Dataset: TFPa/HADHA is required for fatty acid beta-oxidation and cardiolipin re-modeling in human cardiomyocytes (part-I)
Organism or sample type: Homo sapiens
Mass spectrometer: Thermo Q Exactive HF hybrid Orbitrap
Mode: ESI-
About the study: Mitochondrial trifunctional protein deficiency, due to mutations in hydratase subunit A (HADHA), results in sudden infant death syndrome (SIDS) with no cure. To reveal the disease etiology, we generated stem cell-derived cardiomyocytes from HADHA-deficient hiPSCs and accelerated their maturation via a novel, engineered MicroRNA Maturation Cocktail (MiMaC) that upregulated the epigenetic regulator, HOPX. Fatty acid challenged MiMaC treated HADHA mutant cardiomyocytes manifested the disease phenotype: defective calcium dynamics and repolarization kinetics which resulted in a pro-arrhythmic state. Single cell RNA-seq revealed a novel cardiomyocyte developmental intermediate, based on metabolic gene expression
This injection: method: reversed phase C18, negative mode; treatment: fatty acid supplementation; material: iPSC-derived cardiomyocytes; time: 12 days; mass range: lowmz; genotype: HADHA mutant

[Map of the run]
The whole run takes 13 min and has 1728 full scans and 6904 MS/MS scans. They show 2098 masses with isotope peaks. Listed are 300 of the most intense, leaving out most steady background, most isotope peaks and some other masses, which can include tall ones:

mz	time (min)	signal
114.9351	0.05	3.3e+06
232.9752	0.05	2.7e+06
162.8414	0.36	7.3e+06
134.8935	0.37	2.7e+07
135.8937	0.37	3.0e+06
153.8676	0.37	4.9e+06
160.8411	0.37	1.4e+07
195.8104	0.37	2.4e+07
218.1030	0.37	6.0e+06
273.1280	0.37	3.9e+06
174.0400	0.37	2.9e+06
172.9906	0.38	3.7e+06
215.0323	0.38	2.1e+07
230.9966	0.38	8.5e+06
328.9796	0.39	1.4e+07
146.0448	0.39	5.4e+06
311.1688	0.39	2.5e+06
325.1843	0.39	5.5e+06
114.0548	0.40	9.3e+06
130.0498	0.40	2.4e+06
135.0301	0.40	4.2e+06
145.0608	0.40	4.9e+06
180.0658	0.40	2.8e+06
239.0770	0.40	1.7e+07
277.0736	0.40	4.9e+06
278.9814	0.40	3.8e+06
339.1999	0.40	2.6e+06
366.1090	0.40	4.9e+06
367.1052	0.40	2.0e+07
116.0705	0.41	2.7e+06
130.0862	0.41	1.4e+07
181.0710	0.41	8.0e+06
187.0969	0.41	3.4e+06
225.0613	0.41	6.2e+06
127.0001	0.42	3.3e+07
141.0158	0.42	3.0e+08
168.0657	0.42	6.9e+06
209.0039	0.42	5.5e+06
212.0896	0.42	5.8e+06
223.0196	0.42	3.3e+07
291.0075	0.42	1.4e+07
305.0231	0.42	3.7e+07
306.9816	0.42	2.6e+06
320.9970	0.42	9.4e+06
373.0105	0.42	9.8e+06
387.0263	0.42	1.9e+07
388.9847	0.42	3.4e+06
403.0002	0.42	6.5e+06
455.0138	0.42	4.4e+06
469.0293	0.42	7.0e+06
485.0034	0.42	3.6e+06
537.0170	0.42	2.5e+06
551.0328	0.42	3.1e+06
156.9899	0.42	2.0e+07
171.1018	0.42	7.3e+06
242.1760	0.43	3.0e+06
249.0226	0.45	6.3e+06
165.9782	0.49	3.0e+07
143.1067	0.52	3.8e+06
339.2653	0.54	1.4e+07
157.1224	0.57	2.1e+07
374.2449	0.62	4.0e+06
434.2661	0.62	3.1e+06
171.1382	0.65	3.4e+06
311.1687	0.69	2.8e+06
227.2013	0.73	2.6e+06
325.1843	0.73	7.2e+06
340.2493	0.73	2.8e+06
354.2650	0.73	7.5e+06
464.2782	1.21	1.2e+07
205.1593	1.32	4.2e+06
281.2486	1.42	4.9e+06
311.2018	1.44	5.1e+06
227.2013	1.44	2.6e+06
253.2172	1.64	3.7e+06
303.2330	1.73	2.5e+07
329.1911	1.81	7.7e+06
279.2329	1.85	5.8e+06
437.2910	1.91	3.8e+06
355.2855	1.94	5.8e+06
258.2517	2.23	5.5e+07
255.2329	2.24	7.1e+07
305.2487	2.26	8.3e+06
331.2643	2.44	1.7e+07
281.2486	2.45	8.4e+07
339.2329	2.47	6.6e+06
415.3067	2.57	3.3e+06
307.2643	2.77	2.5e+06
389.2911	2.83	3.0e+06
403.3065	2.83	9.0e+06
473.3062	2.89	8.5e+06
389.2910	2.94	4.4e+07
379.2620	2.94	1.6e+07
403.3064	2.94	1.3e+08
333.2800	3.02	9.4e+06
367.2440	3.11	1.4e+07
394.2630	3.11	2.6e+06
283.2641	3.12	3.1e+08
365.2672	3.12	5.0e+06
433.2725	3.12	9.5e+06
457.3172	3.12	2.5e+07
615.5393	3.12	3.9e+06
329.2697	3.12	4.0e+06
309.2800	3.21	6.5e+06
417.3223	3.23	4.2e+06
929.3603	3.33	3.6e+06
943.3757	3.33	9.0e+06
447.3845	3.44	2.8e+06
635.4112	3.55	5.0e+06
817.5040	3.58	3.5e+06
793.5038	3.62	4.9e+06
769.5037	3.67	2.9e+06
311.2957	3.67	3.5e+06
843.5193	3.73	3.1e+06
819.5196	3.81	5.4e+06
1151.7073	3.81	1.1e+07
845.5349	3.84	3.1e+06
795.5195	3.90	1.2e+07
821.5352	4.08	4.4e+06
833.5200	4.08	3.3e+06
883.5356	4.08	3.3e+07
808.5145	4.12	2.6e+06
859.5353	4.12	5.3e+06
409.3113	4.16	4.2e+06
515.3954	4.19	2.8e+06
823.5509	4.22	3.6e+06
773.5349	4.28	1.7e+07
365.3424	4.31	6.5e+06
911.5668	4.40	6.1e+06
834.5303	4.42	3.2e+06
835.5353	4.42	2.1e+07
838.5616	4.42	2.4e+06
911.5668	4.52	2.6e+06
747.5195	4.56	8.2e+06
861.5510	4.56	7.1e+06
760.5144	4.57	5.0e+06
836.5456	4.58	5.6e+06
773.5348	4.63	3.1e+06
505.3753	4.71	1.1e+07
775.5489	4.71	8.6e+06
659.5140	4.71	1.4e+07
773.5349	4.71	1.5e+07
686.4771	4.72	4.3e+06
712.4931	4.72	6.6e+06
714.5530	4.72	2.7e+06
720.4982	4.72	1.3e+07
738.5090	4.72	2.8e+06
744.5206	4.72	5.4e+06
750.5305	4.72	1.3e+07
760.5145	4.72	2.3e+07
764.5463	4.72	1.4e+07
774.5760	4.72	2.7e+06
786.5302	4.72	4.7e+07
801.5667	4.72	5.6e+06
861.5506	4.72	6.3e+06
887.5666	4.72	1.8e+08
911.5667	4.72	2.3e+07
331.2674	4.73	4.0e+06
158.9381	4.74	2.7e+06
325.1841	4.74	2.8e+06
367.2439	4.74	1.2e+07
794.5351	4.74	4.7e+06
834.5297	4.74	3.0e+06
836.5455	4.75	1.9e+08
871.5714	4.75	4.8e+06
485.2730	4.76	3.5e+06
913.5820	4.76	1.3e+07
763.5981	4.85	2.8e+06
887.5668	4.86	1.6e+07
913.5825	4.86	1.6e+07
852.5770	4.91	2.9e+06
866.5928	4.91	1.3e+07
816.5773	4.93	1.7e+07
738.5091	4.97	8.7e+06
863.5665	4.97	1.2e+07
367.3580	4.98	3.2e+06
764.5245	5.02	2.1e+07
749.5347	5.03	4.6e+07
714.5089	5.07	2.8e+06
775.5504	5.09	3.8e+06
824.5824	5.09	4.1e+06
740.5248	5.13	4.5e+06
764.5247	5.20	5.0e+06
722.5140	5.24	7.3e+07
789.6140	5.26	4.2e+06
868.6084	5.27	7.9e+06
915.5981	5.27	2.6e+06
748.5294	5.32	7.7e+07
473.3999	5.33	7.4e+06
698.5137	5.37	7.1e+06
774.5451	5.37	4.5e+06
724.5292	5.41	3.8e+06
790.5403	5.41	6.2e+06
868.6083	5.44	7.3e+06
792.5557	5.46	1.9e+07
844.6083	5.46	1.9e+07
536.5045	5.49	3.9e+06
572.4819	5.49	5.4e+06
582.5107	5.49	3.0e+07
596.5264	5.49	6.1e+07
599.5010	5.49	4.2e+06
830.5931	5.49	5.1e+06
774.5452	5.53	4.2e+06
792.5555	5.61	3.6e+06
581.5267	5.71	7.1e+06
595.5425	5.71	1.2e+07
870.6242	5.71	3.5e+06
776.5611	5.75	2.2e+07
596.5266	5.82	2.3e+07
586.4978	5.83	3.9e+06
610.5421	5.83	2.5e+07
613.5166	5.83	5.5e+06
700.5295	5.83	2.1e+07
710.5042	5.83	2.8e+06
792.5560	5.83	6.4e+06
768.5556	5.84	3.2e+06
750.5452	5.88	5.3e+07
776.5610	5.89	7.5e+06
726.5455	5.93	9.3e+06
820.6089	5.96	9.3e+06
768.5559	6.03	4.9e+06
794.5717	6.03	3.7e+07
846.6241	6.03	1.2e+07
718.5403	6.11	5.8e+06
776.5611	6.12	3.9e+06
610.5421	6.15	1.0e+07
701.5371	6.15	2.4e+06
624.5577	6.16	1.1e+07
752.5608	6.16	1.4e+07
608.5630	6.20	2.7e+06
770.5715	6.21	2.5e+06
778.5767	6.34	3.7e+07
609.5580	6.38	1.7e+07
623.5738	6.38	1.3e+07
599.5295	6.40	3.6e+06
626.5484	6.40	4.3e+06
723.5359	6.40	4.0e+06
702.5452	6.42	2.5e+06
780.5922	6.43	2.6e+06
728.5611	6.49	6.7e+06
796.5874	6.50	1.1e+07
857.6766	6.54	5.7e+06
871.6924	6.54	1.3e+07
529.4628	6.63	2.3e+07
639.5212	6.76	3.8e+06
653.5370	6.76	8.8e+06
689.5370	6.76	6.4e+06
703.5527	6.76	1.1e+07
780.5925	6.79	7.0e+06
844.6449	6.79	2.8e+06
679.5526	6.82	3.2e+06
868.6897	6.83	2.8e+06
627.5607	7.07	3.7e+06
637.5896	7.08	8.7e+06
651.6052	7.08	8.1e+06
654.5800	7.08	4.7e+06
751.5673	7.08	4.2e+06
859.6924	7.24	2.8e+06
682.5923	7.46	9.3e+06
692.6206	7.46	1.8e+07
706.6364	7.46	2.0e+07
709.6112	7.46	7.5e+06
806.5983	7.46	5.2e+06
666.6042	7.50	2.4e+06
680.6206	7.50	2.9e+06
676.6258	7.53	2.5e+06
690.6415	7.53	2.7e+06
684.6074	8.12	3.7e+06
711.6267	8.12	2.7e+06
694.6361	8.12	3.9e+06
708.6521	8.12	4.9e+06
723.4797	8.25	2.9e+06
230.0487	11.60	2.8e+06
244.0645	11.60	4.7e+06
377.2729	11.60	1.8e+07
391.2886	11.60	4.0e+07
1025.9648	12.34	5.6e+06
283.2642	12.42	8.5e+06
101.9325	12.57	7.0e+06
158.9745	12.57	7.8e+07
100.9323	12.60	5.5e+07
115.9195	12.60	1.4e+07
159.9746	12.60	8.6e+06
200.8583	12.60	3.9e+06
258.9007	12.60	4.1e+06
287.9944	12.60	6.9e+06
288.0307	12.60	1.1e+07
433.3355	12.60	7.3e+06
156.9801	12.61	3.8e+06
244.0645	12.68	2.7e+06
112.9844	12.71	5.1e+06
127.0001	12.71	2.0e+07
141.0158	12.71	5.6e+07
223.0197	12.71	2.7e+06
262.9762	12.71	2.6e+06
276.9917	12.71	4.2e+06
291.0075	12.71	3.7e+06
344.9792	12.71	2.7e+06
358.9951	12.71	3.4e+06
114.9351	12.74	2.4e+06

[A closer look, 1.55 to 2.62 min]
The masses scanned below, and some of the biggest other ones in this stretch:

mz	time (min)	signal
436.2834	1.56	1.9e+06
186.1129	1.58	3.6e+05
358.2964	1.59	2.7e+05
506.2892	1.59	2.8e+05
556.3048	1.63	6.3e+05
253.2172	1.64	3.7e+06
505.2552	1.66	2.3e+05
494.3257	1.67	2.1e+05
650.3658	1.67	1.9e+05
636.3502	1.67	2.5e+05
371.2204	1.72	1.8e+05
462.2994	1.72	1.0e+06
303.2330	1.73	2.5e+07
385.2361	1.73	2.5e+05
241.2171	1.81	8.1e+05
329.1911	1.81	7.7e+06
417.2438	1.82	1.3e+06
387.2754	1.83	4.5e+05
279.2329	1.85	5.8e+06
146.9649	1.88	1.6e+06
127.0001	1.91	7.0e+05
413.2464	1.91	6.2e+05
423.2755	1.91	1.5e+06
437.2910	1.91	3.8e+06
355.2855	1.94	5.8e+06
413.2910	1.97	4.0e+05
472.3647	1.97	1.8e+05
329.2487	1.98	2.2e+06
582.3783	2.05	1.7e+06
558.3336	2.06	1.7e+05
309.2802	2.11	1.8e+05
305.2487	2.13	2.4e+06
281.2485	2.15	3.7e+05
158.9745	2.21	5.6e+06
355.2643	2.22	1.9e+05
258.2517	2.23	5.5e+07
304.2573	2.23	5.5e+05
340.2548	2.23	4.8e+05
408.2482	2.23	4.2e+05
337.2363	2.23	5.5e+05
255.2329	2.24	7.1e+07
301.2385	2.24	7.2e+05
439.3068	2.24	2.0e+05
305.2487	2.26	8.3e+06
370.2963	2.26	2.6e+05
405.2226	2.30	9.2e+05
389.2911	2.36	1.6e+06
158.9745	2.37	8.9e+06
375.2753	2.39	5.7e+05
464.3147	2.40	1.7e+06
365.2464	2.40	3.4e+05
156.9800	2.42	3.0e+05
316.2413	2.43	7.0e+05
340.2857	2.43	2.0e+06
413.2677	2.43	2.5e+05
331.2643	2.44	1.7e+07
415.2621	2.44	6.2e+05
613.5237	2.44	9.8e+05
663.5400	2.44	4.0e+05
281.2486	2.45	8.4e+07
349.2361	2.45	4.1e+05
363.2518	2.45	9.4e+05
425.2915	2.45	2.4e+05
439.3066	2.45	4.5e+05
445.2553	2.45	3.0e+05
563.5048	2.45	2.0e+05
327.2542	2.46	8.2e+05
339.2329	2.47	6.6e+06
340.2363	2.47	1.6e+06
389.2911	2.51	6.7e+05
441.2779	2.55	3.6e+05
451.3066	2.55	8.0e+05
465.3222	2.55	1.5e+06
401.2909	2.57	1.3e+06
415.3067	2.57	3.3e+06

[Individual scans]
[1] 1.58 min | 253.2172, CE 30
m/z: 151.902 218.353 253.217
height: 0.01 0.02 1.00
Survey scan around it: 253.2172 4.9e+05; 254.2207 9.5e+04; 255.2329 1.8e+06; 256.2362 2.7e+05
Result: The ion is C16H29O2-. This scan alone may not settle the call.

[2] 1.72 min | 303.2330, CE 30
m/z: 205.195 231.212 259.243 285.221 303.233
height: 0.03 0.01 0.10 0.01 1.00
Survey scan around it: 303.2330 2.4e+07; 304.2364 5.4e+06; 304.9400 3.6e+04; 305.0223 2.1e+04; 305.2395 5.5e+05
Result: Ion C20H31O2-, likely [M-H]- of C20H32O2; structure open. Estimated probability 0.97. Class: Fatty Acyls.
Peaks: m/z 205.195 C15H25- (loss of C5H6O2); m/z 231.212 C17H27- (loss of C3H4O2); m/z 259.243 C19H31- (loss of CO2); m/z 303.233 precursor

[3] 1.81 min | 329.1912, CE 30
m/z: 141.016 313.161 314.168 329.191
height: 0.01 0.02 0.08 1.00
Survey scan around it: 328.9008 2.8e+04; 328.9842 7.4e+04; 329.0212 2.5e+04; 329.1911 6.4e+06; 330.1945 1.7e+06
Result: Tentative composition C24H25O-. Estimated probability 0.50.
Peaks: m/z 314.168 C23H22O-•; m/z 329.191 precursor

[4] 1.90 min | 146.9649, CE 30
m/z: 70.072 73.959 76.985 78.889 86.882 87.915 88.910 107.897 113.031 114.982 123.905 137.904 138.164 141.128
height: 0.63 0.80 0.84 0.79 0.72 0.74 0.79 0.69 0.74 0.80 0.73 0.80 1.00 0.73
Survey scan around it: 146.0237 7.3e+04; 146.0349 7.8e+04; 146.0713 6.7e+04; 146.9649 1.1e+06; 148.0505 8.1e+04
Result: Reads as inorganic or metal-containing ion. Estimated probability 0.65.

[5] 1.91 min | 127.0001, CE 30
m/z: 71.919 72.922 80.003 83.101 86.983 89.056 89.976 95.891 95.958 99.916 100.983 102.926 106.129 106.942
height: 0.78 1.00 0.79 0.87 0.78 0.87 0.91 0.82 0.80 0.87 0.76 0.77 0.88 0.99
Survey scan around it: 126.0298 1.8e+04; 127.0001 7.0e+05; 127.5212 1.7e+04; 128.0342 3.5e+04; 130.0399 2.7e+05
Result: Reads as inorganic or metal-containing ion. Estimated probability 0.65.

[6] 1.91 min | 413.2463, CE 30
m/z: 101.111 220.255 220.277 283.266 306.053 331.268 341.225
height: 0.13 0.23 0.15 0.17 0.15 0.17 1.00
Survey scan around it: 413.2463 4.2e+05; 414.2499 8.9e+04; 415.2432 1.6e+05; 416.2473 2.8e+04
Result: Ranked ion formulas (unconfirmed): C23H38ClO4- 0.19. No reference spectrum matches.

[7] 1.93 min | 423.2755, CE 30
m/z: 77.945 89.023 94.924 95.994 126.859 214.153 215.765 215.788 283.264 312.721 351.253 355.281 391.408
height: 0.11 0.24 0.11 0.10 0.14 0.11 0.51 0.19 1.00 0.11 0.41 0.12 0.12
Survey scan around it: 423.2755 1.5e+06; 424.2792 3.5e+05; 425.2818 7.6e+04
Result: Tentative composition C24H39O6-.

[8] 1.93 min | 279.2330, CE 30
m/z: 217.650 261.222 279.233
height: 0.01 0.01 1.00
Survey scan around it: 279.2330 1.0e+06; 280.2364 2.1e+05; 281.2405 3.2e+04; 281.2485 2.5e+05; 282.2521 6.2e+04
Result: The ion is C18H31O2-. Possibly formed in the source.

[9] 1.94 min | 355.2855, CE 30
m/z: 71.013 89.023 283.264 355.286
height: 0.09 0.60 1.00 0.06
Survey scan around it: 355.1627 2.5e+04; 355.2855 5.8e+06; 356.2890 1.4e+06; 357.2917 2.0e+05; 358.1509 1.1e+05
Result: [M-H]- of C21H40O4; a weak lead is FAHFA 18:0/3:0, CCCCCCCCCCCCCCCCCC(=O)OC(C)C(=O)O or something close to it. This scan alone may not settle the call. Estimated probability 0.69.
Peaks: m/z 283.264 C18H35O2- (loss of C3H4O2); m/z 355.286 precursor

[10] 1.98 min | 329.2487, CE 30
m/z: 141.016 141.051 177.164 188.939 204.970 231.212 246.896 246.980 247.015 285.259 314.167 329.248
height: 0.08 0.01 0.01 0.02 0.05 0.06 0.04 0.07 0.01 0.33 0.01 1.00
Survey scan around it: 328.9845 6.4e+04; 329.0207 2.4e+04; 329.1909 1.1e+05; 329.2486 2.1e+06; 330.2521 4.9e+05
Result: Tentatively the lipid FA 22:5 (C22H34O2, [M-H]-). This spectrum alone may not be enough to confirm it. Estimated probability 0.52.
Peaks: m/z 231.212 C17H27- (loss of C5H6O2); m/z 285.259 C21H33- (loss of CO2); m/z 329.248 precursor

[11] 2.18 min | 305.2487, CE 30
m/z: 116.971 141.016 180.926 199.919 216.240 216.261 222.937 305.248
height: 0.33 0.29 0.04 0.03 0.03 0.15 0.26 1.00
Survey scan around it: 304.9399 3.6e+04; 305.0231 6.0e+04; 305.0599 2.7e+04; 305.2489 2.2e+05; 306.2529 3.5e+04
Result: The ion is C20H33O2-. This scan alone may not settle the call. Some main peaks are unassigned, so the spectrum may be mixed.

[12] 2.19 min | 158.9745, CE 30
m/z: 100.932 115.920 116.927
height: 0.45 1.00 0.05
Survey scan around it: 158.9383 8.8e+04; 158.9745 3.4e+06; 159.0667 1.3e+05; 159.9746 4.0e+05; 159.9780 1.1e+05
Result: Reads as inorganic or metal-containing ion. Estimated probability 0.80.

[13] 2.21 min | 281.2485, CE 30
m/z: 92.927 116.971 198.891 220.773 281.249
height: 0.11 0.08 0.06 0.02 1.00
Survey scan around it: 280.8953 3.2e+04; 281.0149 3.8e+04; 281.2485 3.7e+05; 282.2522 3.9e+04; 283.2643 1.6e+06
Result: Reads as inorganic or metal-containing ion. Estimated probability 0.80.

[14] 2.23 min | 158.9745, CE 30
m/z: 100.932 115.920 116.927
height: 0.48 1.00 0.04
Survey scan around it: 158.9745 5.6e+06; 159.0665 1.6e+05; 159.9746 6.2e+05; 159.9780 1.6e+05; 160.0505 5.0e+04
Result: Reads as inorganic or metal-containing ion. Estimated probability 0.80.

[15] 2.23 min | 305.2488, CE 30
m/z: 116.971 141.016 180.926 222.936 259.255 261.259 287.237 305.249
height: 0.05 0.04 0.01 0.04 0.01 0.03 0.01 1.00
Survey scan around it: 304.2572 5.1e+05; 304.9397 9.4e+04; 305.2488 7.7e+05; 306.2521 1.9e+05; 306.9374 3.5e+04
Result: The ion is C20H33O2-.

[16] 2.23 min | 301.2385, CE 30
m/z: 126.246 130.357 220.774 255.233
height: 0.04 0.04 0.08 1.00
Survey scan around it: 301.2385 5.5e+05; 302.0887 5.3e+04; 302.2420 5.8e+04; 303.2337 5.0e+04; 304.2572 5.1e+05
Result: The ion is C17H33O4-. Estimated probability 0.98. Class: Fatty Acyls. This scan alone may not settle the call.
Peaks: m/z 255.233 C16H31O2- (loss of CH2O2)

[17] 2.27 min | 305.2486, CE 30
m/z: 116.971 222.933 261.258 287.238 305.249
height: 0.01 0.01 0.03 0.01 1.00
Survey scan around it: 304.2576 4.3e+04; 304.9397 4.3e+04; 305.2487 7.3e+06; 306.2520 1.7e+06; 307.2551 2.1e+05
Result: Ion C20H33O2-, likely [M-H]- of C20H34O2; structure open. Estimated probability 0.93. Class: Fatty Acyls.
Peaks: m/z 261.258 C19H33- (loss of CO2); m/z 287.238 C20H31O- (loss of H2O); m/z 305.249 precursor

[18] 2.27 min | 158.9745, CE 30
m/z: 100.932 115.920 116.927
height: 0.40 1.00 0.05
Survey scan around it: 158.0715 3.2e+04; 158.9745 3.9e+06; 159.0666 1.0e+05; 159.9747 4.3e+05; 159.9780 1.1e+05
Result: Reads as inorganic or metal-containing ion. Estimated probability 0.80.

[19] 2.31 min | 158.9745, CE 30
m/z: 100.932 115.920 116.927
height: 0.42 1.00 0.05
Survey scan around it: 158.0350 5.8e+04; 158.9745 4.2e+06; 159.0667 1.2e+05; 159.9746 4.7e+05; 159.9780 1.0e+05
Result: Reads as inorganic or metal-containing ion. Estimated probability 0.80.

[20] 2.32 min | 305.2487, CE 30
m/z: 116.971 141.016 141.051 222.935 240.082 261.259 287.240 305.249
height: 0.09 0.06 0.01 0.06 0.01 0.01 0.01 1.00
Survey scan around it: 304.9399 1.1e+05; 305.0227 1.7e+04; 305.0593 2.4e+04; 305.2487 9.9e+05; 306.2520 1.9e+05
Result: The ion is C20H33O2-. This scan alone may not settle the call.

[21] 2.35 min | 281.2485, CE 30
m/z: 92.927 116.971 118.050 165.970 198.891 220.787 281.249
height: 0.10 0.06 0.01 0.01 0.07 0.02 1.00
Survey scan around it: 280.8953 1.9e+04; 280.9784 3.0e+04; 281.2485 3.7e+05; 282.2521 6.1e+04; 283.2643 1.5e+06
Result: Tentative composition C18H33O2-.

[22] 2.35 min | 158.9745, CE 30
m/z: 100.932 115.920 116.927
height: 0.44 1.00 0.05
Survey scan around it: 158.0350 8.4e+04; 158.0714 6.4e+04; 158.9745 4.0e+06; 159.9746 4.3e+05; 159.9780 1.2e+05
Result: Reads as inorganic or metal-containing ion. Estimated probability 0.80.

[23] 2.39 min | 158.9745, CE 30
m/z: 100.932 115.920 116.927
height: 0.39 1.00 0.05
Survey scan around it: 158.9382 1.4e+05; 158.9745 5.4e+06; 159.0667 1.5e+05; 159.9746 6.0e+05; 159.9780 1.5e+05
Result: Reads as inorganic or metal-containing ion. Estimated probability 0.80.

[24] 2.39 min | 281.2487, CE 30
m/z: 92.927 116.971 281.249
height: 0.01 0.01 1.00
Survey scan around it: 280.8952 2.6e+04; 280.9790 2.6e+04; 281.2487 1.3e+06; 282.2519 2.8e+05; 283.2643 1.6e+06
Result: The ion is C18H33O2-. This scan alone may not settle the call.

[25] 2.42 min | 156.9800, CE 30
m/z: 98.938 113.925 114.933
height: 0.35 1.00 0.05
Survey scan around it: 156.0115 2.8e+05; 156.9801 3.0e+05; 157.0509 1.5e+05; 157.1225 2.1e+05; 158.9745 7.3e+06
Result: Reads as inorganic or metal-containing ion. Estimated probability 0.80. The spectrum may be mixed.

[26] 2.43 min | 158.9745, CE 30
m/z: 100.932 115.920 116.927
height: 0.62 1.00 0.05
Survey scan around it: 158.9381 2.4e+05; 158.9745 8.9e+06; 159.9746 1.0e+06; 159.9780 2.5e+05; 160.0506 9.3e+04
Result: Reads as inorganic or metal-containing ion. Estimated probability 0.80.

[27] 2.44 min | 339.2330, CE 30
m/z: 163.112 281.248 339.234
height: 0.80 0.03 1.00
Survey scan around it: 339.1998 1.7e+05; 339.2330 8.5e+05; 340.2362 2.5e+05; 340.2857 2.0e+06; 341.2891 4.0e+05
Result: Tentative composition C23H31O2-. Estimated probability 0.58. Class: Benzene and substituted derivatives.
Candidates for C23H32O2 [M-H]-, with the chance of each: 2,2`-Methylenebis(6-tert-butyl-p-cresol), Cc1cc(Cc2cc(C)cc(C(C)(C)C)c2O)c(O)c(C(C)(C)C)c1, p=38%; none of these, p=62%
Peaks: m/z 163.112 C11H15O-; m/z 339.234 precursor

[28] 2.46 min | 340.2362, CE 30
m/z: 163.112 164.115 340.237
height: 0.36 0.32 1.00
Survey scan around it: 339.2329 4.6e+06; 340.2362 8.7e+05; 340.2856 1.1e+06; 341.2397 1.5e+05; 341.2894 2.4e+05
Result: [M-H]- of C23H32O2; a weak lead is 2,2`-Methylenebis(6-tert-butyl-p-cresol), Cc1cc(Cc2cc(C)cc(C(C)(C)C)c2O)c(O)c(C(C)(C)C)c1 or something close to it. Estimated probability 0.54. Class: Benzene and substituted derivatives. What was isolated is the M+1 isotope of that ion. The spectrum may be mixed.

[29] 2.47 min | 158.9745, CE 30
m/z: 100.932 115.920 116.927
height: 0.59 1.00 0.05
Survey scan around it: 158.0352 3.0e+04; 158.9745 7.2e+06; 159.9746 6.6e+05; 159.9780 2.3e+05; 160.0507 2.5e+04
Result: Reads as inorganic or metal-containing ion. Estimated probability 0.80.

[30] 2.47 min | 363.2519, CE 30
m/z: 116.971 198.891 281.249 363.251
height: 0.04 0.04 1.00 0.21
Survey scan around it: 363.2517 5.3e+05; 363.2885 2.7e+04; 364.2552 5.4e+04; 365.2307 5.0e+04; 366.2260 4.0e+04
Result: Appears at about the same time as scan 21, and the two masses fit one molecule, C18H34O2, as [M-H]- there and [M-H+CH3COONa]- here. From this scan alone: Ranked ion formulas (unconfirmed): C20H34F3O2- 0.18. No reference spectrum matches.

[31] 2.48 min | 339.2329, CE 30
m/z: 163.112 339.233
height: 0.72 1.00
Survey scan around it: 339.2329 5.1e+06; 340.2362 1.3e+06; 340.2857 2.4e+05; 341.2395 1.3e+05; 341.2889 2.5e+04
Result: [M-H]- of C23H32O2; a weak lead is 2,2`-Methylenebis(6-tert-butyl-p-cresol), Cc1cc(Cc2cc(C)cc(C(C)(C)C)c2O)c(O)c(C(C)(C)C)c1 or something close to it. Estimated probability 0.54. Class: Benzene and substituted derivatives. This scan alone may not settle the call.
Candidates for C23H32O2 [M-H]-, with the chance of each: 2,2`-Methylenebis(6-tert-butyl-p-cresol), Cc1cc(Cc2cc(C)cc(C(C)(C)C)c2O)c(O)c(C(C)(C)C)c1, p=37%; none of these, p=63%
Peaks: m/z 163.112 C11H15O-; m/z 339.233 precursor

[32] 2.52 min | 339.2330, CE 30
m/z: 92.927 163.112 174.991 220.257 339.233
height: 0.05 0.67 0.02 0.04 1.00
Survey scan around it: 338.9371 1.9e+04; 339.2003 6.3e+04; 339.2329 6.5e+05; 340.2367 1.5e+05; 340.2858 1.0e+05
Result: Likely 2,2`-Methylenebis(6-tert-butyl-p-cresol), Cc1cc(Cc2cc(C)cc(C(C)(C)C)c2O)c(O)c(C(C)(C)C)c1 (C23H32O2, [M-H]-). Estimated probability 0.74. Class: Benzene and substituted derivatives.
Candidates for C23H32O2 [M-H]-, with the chance of each: 2,2`-Methylenebis(6-tert-butyl-p-cresol), Cc1cc(Cc2cc(C)cc(C(C)(C)C)c2O)c(O)c(C(C)(C)C)c1, p=74%; none of these, p=26%
Peaks: m/z 163.112 C11H15O- (*c1cc(C)cc(C(C)(C)C)c1O); m/z 339.233 precursor

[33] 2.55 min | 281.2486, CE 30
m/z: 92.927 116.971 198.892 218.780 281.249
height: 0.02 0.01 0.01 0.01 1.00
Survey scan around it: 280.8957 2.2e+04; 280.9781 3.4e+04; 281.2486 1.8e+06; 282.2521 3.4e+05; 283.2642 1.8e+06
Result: Reads as inorganic or metal-containing ion. This scan alone may not settle the call. Estimated probability 0.78.

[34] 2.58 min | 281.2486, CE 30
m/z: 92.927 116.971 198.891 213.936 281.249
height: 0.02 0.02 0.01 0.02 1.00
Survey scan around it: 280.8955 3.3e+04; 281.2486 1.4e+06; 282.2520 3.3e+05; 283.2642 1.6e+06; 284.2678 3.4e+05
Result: Reads as inorganic or metal-containing ion. This scan alone may not settle the call. Estimated probability 0.78.

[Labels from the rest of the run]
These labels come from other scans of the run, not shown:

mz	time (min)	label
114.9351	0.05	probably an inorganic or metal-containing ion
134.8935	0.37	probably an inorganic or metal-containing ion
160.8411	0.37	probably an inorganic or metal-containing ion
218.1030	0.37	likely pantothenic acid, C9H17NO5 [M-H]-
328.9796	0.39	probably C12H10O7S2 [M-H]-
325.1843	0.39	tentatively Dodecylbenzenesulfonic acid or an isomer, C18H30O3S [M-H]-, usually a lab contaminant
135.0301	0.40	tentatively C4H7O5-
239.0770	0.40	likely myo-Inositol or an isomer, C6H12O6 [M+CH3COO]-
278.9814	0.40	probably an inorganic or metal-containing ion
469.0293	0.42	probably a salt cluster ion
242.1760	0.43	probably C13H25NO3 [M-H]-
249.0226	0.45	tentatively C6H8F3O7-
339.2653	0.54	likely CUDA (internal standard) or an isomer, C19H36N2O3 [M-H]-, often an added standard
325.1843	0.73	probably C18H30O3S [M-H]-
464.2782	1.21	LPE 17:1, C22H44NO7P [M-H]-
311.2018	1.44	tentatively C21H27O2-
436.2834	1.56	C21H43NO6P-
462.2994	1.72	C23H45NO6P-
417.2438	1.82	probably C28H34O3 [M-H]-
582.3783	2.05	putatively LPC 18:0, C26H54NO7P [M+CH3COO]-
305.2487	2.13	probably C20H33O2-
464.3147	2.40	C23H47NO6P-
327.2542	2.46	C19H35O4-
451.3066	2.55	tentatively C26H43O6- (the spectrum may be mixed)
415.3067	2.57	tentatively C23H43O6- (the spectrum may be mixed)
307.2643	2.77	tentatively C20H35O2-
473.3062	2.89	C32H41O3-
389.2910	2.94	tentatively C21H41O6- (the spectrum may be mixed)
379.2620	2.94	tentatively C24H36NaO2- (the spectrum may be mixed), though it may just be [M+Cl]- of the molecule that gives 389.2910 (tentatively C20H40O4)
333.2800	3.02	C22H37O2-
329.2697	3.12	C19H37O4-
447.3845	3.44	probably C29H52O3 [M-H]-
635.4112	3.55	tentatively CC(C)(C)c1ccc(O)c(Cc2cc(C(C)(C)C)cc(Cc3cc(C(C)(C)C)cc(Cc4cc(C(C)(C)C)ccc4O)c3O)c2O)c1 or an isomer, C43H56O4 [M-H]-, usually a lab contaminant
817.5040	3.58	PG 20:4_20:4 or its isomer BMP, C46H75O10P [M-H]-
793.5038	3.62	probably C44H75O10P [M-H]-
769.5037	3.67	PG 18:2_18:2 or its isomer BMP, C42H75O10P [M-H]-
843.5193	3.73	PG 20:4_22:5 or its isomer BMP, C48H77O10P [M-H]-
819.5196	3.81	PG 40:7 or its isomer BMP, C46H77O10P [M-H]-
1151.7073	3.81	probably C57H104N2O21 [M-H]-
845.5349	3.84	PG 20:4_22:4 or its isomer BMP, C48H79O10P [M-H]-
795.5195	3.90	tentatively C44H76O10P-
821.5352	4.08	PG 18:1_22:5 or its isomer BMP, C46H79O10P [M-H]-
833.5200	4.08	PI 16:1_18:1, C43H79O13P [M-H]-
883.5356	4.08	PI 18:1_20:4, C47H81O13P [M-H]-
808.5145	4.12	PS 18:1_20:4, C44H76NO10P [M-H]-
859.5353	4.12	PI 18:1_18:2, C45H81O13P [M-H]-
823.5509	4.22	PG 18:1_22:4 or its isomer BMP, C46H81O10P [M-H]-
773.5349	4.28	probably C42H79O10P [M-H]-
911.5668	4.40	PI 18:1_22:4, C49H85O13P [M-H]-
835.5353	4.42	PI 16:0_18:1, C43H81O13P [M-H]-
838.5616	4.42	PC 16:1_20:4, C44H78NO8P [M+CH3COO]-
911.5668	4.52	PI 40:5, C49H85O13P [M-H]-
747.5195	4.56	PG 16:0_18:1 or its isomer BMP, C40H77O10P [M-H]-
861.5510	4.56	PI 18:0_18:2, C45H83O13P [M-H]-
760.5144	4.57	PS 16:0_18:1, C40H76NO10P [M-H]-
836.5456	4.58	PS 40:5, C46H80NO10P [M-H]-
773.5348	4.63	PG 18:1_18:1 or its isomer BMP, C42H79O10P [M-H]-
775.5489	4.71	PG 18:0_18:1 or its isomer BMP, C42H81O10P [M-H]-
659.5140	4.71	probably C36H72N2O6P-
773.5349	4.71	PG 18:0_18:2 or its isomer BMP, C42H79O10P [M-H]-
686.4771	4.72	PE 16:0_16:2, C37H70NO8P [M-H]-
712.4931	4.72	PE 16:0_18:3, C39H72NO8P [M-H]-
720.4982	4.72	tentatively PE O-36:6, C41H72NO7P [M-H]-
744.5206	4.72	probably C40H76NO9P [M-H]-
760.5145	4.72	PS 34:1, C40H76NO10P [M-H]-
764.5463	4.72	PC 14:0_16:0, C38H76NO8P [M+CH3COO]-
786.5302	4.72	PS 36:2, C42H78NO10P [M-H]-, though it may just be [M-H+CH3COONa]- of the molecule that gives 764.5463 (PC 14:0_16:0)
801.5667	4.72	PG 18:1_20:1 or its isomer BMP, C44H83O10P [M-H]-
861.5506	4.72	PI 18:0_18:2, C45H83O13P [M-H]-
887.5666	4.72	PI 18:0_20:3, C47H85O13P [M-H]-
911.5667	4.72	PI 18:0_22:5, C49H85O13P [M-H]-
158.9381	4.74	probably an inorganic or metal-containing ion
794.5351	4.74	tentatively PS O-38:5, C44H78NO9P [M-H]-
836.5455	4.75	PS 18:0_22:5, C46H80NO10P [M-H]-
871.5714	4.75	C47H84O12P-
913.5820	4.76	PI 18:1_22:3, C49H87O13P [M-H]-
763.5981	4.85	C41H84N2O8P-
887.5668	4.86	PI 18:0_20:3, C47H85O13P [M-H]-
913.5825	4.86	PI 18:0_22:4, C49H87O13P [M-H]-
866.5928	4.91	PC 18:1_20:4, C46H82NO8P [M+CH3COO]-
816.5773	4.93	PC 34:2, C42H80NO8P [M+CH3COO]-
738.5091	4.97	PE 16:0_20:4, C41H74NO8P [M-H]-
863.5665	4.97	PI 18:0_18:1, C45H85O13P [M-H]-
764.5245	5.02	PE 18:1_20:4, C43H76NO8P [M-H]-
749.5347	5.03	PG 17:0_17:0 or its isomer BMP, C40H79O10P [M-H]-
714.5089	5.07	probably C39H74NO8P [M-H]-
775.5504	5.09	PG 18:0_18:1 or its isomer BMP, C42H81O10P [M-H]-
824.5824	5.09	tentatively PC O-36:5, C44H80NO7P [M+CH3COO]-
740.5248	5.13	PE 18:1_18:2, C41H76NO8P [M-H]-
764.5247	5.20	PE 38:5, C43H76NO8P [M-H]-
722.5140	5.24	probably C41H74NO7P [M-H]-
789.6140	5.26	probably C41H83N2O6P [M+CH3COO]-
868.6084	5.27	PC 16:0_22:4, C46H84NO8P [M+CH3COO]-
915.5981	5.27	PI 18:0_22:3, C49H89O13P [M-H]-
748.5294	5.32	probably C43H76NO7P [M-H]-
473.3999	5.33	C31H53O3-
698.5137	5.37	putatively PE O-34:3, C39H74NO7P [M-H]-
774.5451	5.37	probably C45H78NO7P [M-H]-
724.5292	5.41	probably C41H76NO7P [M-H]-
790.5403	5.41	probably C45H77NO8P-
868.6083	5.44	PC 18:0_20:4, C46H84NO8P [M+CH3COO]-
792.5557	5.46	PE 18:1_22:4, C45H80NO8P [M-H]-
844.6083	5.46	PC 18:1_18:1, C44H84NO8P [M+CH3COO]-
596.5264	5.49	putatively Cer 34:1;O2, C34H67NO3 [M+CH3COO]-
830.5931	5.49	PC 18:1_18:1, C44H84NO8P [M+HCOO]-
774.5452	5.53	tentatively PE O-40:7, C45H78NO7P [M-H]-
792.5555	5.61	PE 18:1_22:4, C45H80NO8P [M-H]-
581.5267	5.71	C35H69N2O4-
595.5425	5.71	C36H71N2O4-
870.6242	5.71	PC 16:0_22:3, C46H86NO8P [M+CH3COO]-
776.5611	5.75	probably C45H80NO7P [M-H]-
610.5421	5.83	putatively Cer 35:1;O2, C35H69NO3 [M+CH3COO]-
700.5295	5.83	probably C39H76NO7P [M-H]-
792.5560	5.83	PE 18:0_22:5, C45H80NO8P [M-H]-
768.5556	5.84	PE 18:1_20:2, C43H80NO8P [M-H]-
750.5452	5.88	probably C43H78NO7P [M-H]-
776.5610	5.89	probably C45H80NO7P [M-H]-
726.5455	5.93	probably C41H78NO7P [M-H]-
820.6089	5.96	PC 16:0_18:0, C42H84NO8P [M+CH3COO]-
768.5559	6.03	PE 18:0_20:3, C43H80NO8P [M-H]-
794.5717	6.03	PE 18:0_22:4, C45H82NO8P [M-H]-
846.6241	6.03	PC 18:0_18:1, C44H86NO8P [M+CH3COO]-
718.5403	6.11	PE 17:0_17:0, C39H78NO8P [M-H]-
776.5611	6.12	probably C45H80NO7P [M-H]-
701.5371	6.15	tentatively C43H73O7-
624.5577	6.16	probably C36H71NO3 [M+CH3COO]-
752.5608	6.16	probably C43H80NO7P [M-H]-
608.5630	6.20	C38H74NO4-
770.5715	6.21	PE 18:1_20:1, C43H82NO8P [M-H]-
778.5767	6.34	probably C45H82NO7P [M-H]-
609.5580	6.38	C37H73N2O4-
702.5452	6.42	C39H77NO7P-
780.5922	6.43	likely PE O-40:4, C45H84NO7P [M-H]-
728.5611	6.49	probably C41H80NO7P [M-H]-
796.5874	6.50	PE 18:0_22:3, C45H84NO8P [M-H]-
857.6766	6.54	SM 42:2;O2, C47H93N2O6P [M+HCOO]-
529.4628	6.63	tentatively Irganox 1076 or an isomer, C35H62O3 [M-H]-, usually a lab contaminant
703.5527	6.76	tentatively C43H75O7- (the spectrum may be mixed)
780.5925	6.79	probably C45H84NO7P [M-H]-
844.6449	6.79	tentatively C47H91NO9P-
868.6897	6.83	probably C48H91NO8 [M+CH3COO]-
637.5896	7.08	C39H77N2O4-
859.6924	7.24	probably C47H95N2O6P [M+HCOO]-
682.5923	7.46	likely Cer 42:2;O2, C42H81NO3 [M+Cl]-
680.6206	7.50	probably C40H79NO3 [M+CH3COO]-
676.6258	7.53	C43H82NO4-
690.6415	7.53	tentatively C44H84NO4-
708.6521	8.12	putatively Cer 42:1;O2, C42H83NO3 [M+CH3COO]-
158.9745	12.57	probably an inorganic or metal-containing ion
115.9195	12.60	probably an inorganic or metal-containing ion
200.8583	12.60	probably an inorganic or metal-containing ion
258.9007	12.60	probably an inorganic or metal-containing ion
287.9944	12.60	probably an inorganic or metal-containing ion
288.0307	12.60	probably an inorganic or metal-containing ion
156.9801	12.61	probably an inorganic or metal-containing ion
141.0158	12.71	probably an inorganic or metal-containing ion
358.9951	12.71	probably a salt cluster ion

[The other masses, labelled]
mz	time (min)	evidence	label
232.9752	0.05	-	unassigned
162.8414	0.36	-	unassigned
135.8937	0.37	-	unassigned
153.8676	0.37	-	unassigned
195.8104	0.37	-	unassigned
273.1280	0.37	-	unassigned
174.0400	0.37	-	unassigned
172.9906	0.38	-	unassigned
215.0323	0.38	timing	probably [M+Cl]- of the molecule that gives 239.0770 (likely myo-Inositol or an isomer)
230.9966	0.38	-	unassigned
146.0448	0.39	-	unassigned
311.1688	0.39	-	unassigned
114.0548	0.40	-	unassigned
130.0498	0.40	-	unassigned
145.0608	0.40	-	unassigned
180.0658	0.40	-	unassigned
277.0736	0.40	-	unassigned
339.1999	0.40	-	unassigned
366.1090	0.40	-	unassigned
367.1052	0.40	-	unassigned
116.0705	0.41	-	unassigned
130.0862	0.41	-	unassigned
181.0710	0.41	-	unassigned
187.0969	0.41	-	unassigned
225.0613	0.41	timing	probably [M+HCOO]- of the molecule that gives 239.0770 (likely myo-Inositol or an isomer)
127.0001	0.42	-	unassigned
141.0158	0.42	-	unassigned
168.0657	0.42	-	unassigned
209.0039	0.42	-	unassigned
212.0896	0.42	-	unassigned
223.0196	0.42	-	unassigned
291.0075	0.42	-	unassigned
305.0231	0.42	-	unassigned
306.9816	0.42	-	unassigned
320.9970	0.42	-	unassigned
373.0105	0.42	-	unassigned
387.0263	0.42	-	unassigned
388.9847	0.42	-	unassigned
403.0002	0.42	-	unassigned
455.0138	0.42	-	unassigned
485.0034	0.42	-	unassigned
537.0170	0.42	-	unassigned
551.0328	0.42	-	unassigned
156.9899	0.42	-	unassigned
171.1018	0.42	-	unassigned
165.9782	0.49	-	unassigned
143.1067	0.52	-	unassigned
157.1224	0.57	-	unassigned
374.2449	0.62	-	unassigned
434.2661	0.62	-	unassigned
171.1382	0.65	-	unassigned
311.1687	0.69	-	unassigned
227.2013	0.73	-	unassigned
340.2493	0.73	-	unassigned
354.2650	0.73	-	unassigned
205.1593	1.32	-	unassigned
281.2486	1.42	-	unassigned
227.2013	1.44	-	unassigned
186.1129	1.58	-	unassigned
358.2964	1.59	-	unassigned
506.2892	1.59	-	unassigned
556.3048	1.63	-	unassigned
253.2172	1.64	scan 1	probably C16H29O2-
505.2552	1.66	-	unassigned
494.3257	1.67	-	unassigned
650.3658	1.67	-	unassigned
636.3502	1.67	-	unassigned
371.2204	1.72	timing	probably [M-H+HCOONa]- of the molecule that gives 303.2330 (C20H32O2)
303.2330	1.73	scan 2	probably C20H32O2 [M-H]-
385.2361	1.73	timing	probably [M-H+CH3COONa]- of the molecule that gives 303.2330 (C20H32O2)
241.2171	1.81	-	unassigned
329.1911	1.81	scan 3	tentatively C24H25O-
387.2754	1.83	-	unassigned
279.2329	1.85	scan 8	probably C18H31O2-
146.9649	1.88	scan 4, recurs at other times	probably an inorganic or metal-containing ion (perhaps background, or a peak's tail)
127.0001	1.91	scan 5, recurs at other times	probably an inorganic or metal-containing ion (perhaps background, or a peak's tail)
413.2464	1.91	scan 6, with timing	probably [M+Cl]- of the molecule that gives 423.2755 (tentatively C23H38O4)
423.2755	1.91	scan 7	tentatively C24H39O6-, which with 437.2910 and 413.2464 fits [M+HCOO]- of C23H38O4
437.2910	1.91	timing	probably [M+CH3COO]- of the molecule that gives 423.2755 (tentatively C23H38O4)
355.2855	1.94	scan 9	tentatively FAHFA 18:0/3:0 or an isomer, C21H40O4 [M-H]-
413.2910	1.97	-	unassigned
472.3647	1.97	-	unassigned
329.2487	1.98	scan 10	tentatively FA 22:5, C22H34O2 [M-H]-
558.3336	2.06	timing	probably [M+Cl]- of the molecule that gives 582.3783 (putatively LPC 18:0)
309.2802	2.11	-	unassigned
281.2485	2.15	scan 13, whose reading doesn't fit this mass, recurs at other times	unassigned (perhaps background, or a peak's tail)
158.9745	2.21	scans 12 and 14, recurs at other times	probably an inorganic or metal-containing ion (perhaps background, or a peak's tail)
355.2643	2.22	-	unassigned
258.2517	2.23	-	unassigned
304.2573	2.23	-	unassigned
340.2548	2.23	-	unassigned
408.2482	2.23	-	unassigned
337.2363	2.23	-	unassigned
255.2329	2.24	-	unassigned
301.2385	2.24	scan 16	probably C17H33O4-
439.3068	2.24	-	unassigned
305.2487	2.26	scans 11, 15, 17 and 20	probably C20H34O2 [M-H]-
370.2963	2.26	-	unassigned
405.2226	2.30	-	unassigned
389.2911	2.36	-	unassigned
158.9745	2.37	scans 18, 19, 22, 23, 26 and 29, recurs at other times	probably an inorganic or metal-containing ion (perhaps background, or a peak's tail)
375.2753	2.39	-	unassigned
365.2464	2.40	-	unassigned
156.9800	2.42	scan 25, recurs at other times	probably an inorganic or metal-containing ion (perhaps background, or a peak's tail)
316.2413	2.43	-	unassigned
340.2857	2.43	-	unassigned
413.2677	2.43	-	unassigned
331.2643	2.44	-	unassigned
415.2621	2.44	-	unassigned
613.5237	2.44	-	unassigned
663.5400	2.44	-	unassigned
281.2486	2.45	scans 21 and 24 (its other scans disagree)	tentatively C18H33O2-, which with 349.2361, 363.2518 and 563.5048 fits [M-H]- of C18H34O2
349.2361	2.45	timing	probably [M-H+HCOONa]- of the molecule that gives 281.2486 (tentatively C18H34O2)
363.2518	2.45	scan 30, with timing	probably [M-H+CH3COONa]- of the molecule that gives 281.2486 (tentatively C18H34O2)
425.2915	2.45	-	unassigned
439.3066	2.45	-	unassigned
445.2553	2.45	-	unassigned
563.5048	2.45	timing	probably [2M-H]- of the molecule that gives 281.2486 (tentatively C18H34O2)
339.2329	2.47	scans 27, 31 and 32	likely 2,2`-Methylenebis(6-tert-butyl-p-cresol), C23H32O2 [M-H]-, usually a lab contaminant
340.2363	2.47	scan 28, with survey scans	probably an isotope peak of 339.2329
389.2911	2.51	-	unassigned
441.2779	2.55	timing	probably [M+Cl]- of the molecule that gives 451.3066 (tentatively C25H42O4)
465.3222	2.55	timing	probably [M+CH3COO]- of the molecule that gives 451.3066 (tentatively C25H42O4)
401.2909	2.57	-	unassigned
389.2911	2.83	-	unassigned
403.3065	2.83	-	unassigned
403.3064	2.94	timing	probably [M+CH3COO]- of the molecule that gives 389.2910 (tentatively C20H40O4)
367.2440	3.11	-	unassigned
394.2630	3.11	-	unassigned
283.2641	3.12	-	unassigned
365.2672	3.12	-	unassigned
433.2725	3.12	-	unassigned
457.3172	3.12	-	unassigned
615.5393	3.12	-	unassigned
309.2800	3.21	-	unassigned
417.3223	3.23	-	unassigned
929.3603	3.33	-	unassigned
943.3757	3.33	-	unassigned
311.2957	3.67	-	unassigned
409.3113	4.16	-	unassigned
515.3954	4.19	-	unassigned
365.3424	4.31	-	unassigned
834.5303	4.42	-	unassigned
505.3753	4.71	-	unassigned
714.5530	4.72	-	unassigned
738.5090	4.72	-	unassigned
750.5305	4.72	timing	probably [M+HCOO]- of the molecule that gives 764.5463 (PC 14:0_16:0)
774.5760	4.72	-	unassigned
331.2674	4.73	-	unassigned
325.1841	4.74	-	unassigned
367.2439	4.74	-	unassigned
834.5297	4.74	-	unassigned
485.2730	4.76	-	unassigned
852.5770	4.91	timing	probably [M+HCOO]- of the molecule that gives 866.5928 (PC 18:1_20:4)
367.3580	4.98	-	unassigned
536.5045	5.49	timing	probably [M-H]- of the molecule that gives 596.5264 (putatively Cer 34:1;O2)
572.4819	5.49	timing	probably [M+Cl]- of the molecule that gives 596.5264 (putatively Cer 34:1;O2)
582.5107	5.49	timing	probably [M+HCOO]- of the molecule that gives 596.5264 (putatively Cer 34:1;O2)
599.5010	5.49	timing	probably [M+NO3]- of the molecule that gives 596.5264 (putatively Cer 34:1;O2)
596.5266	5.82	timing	probably [M+HCOO]- of the molecule that gives 610.5421 (putatively Cer 35:1;O2)
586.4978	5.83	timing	probably [M+Cl]- of the molecule that gives 610.5421 (putatively Cer 35:1;O2)
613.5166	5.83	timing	probably [M+NO3]- of the molecule that gives 610.5421 (putatively Cer 35:1;O2)
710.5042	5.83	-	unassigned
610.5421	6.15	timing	probably [M+HCOO]- of the molecule that gives 624.5577 (C36H71NO3)
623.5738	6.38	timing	probably [M+CH3COO]- of the molecule that gives 609.5580 (C36H72N2O2)
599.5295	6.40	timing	probably [M+Cl]- of the molecule that gives 609.5580 (C36H72N2O2)
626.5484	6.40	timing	probably [M+NO3]- of the molecule that gives 609.5580 (C36H72N2O2)
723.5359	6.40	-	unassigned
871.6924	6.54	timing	probably [M+CH3COO]- of the molecule that gives 857.6766 (SM 42:2;O2)
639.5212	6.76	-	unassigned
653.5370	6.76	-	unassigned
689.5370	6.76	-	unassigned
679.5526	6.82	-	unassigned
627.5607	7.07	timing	probably [M+Cl]- of the molecule that gives 637.5896 (C38H76N2O2)
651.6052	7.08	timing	probably [M+CH3COO]- of the molecule that gives 637.5896 (C38H76N2O2)
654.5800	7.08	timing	probably [M+NO3]- of the molecule that gives 637.5896 (C38H76N2O2)
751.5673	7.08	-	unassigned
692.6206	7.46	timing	probably [M+HCOO]- of the molecule that gives 682.5923 (likely Cer 42:2;O2)
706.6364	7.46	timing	probably [M+CH3COO]- of the molecule that gives 682.5923 (likely Cer 42:2;O2)
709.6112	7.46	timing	probably [M+NO3]- of the molecule that gives 682.5923 (likely Cer 42:2;O2)
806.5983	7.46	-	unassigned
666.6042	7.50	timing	probably [M+HCOO]- of the molecule that gives 680.6206 (C40H79NO3)
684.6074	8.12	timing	probably [M+Cl]- of the molecule that gives 708.6521 (putatively Cer 42:1;O2)
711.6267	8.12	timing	probably [M+NO3]- of the molecule that gives 708.6521 (putatively Cer 42:1;O2)
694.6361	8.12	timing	probably [M+HCOO]- of the molecule that gives 708.6521 (putatively Cer 42:1;O2)
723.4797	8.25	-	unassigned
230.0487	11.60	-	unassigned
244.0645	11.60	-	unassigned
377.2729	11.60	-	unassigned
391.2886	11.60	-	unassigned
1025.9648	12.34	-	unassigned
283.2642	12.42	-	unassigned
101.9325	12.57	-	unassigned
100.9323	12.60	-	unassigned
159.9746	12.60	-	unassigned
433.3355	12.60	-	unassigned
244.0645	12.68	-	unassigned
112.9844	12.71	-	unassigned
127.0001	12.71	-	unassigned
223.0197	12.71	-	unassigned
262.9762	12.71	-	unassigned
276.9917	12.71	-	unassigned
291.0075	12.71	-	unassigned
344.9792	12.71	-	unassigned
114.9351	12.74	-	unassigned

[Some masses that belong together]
- At 0.40 min, 3 masses probably come from one molecule, likely myo-Inositol or an isomer (C6H12O6): 239.0770 [M+CH3COO]-, 225.0613 [M+HCOO]- and 215.0323 [M+Cl]-.
- At 1.73 min, 3 masses probably come from one molecule, C20H32O2: 303.2330 [M-H]-, 371.2204 [M-H+HCOONa]- and 385.2361 [M-H+CH3COONa]-.
- At 1.91 min, 3 masses probably come from one molecule, C23H38O4: 423.2755 [M+HCOO]-, 437.2910 [M+CH3COO]- and 413.2464 [M+Cl]-.
- At 2.05 min, 2 masses probably come from one molecule, putatively LPC 18:0 (C26H54NO7P): 582.3783 [M+CH3COO]- and 558.3336 [M+Cl]-.
- At 2.45 min, 4 masses probably come from one molecule, C18H34O2: 281.2486 [M-H]-, 349.2361 [M-H+HCOONa]-, 363.2518 [M-H+CH3COONa]- and 563.5048 [2M-H]-.
- At 2.55 min, 3 masses probably come from one molecule, C25H42O4: 451.3066 [M+HCOO]-, 465.3222 [M+CH3COO]- and 441.2779 [M+Cl]-.
- At 2.94 min, 2 masses probably come from one molecule, C20H40O4: 389.2910 [M+HCOO]- and 403.3064 [M+CH3COO]-.
- At 4.72 min, 2 masses probably come from one molecule, PC 14:0_16:0 (C38H76NO8P): 764.5463 [M+CH3COO]- and 750.5305 [M+HCOO]-.
- At 4.91 min, 2 masses probably come from one molecule, PC 18:1_20:4 (C46H82NO8P): 866.5928 [M+CH3COO]- and 852.5770 [M+HCOO]-.
- At 5.49 min, 5 masses probably come from one molecule, putatively Cer 34:1;O2 (C34H67NO3): 596.5264 [M+CH3COO]-, 536.5045 [M-H]-, 582.5107 [M+HCOO]-, 572.4819 [M+Cl]- and 599.5010 [M+NO3]-.
- At 5.83 min, 4 masses probably come from one molecule, putatively Cer 35:1;O2 (C35H69NO3): 610.5421 [M+CH3COO]-, 596.5266 [M+HCOO]-, 586.4978 [M+Cl]- and 613.5166 [M+NO3]-.
- At 6.16 min, 2 masses probably come from one molecule, C36H71NO3: 624.5577 [M+CH3COO]- and 610.5421 [M+HCOO]-.
- At 6.38 min, 4 masses probably come from one molecule, C36H72N2O2: 609.5580 [M+HCOO]-, 623.5738 [M+CH3COO]-, 599.5295 [M+Cl]- and 626.5484 [M+NO3]-.
- At 6.54 min, 2 masses probably come from one molecule, SM 42:2;O2 (C47H93N2O6P): 857.6766 [M+HCOO]- and 871.6924 [M+CH3COO]-.
- At 7.08 min, 4 masses probably come from one molecule, C38H76N2O2: 637.5896 [M+HCOO]-, 651.6052 [M+CH3COO]-, 627.5607 [M+Cl]- and 654.5800 [M+NO3]-.
- At 7.46 min, 4 masses probably come from one molecule, likely Cer 42:2;O2 (C42H81NO3): 682.5923 [M+Cl]-, 692.6206 [M+HCOO]-, 706.6364 [M+CH3COO]- and 709.6112 [M+NO3]-.
- At 7.50 min, 2 masses probably come from one molecule, C40H79NO3: 680.6206 [M+CH3COO]- and 666.6042 [M+HCOO]-.
- At 8.12 min, 4 masses probably come from one molecule, putatively Cer 42:1;O2 (C42H83NO3): 708.6521 [M+CH3COO]-, 694.6361 [M+HCOO]-, 684.6074 [M+Cl]- and 711.6267 [M+NO3]-.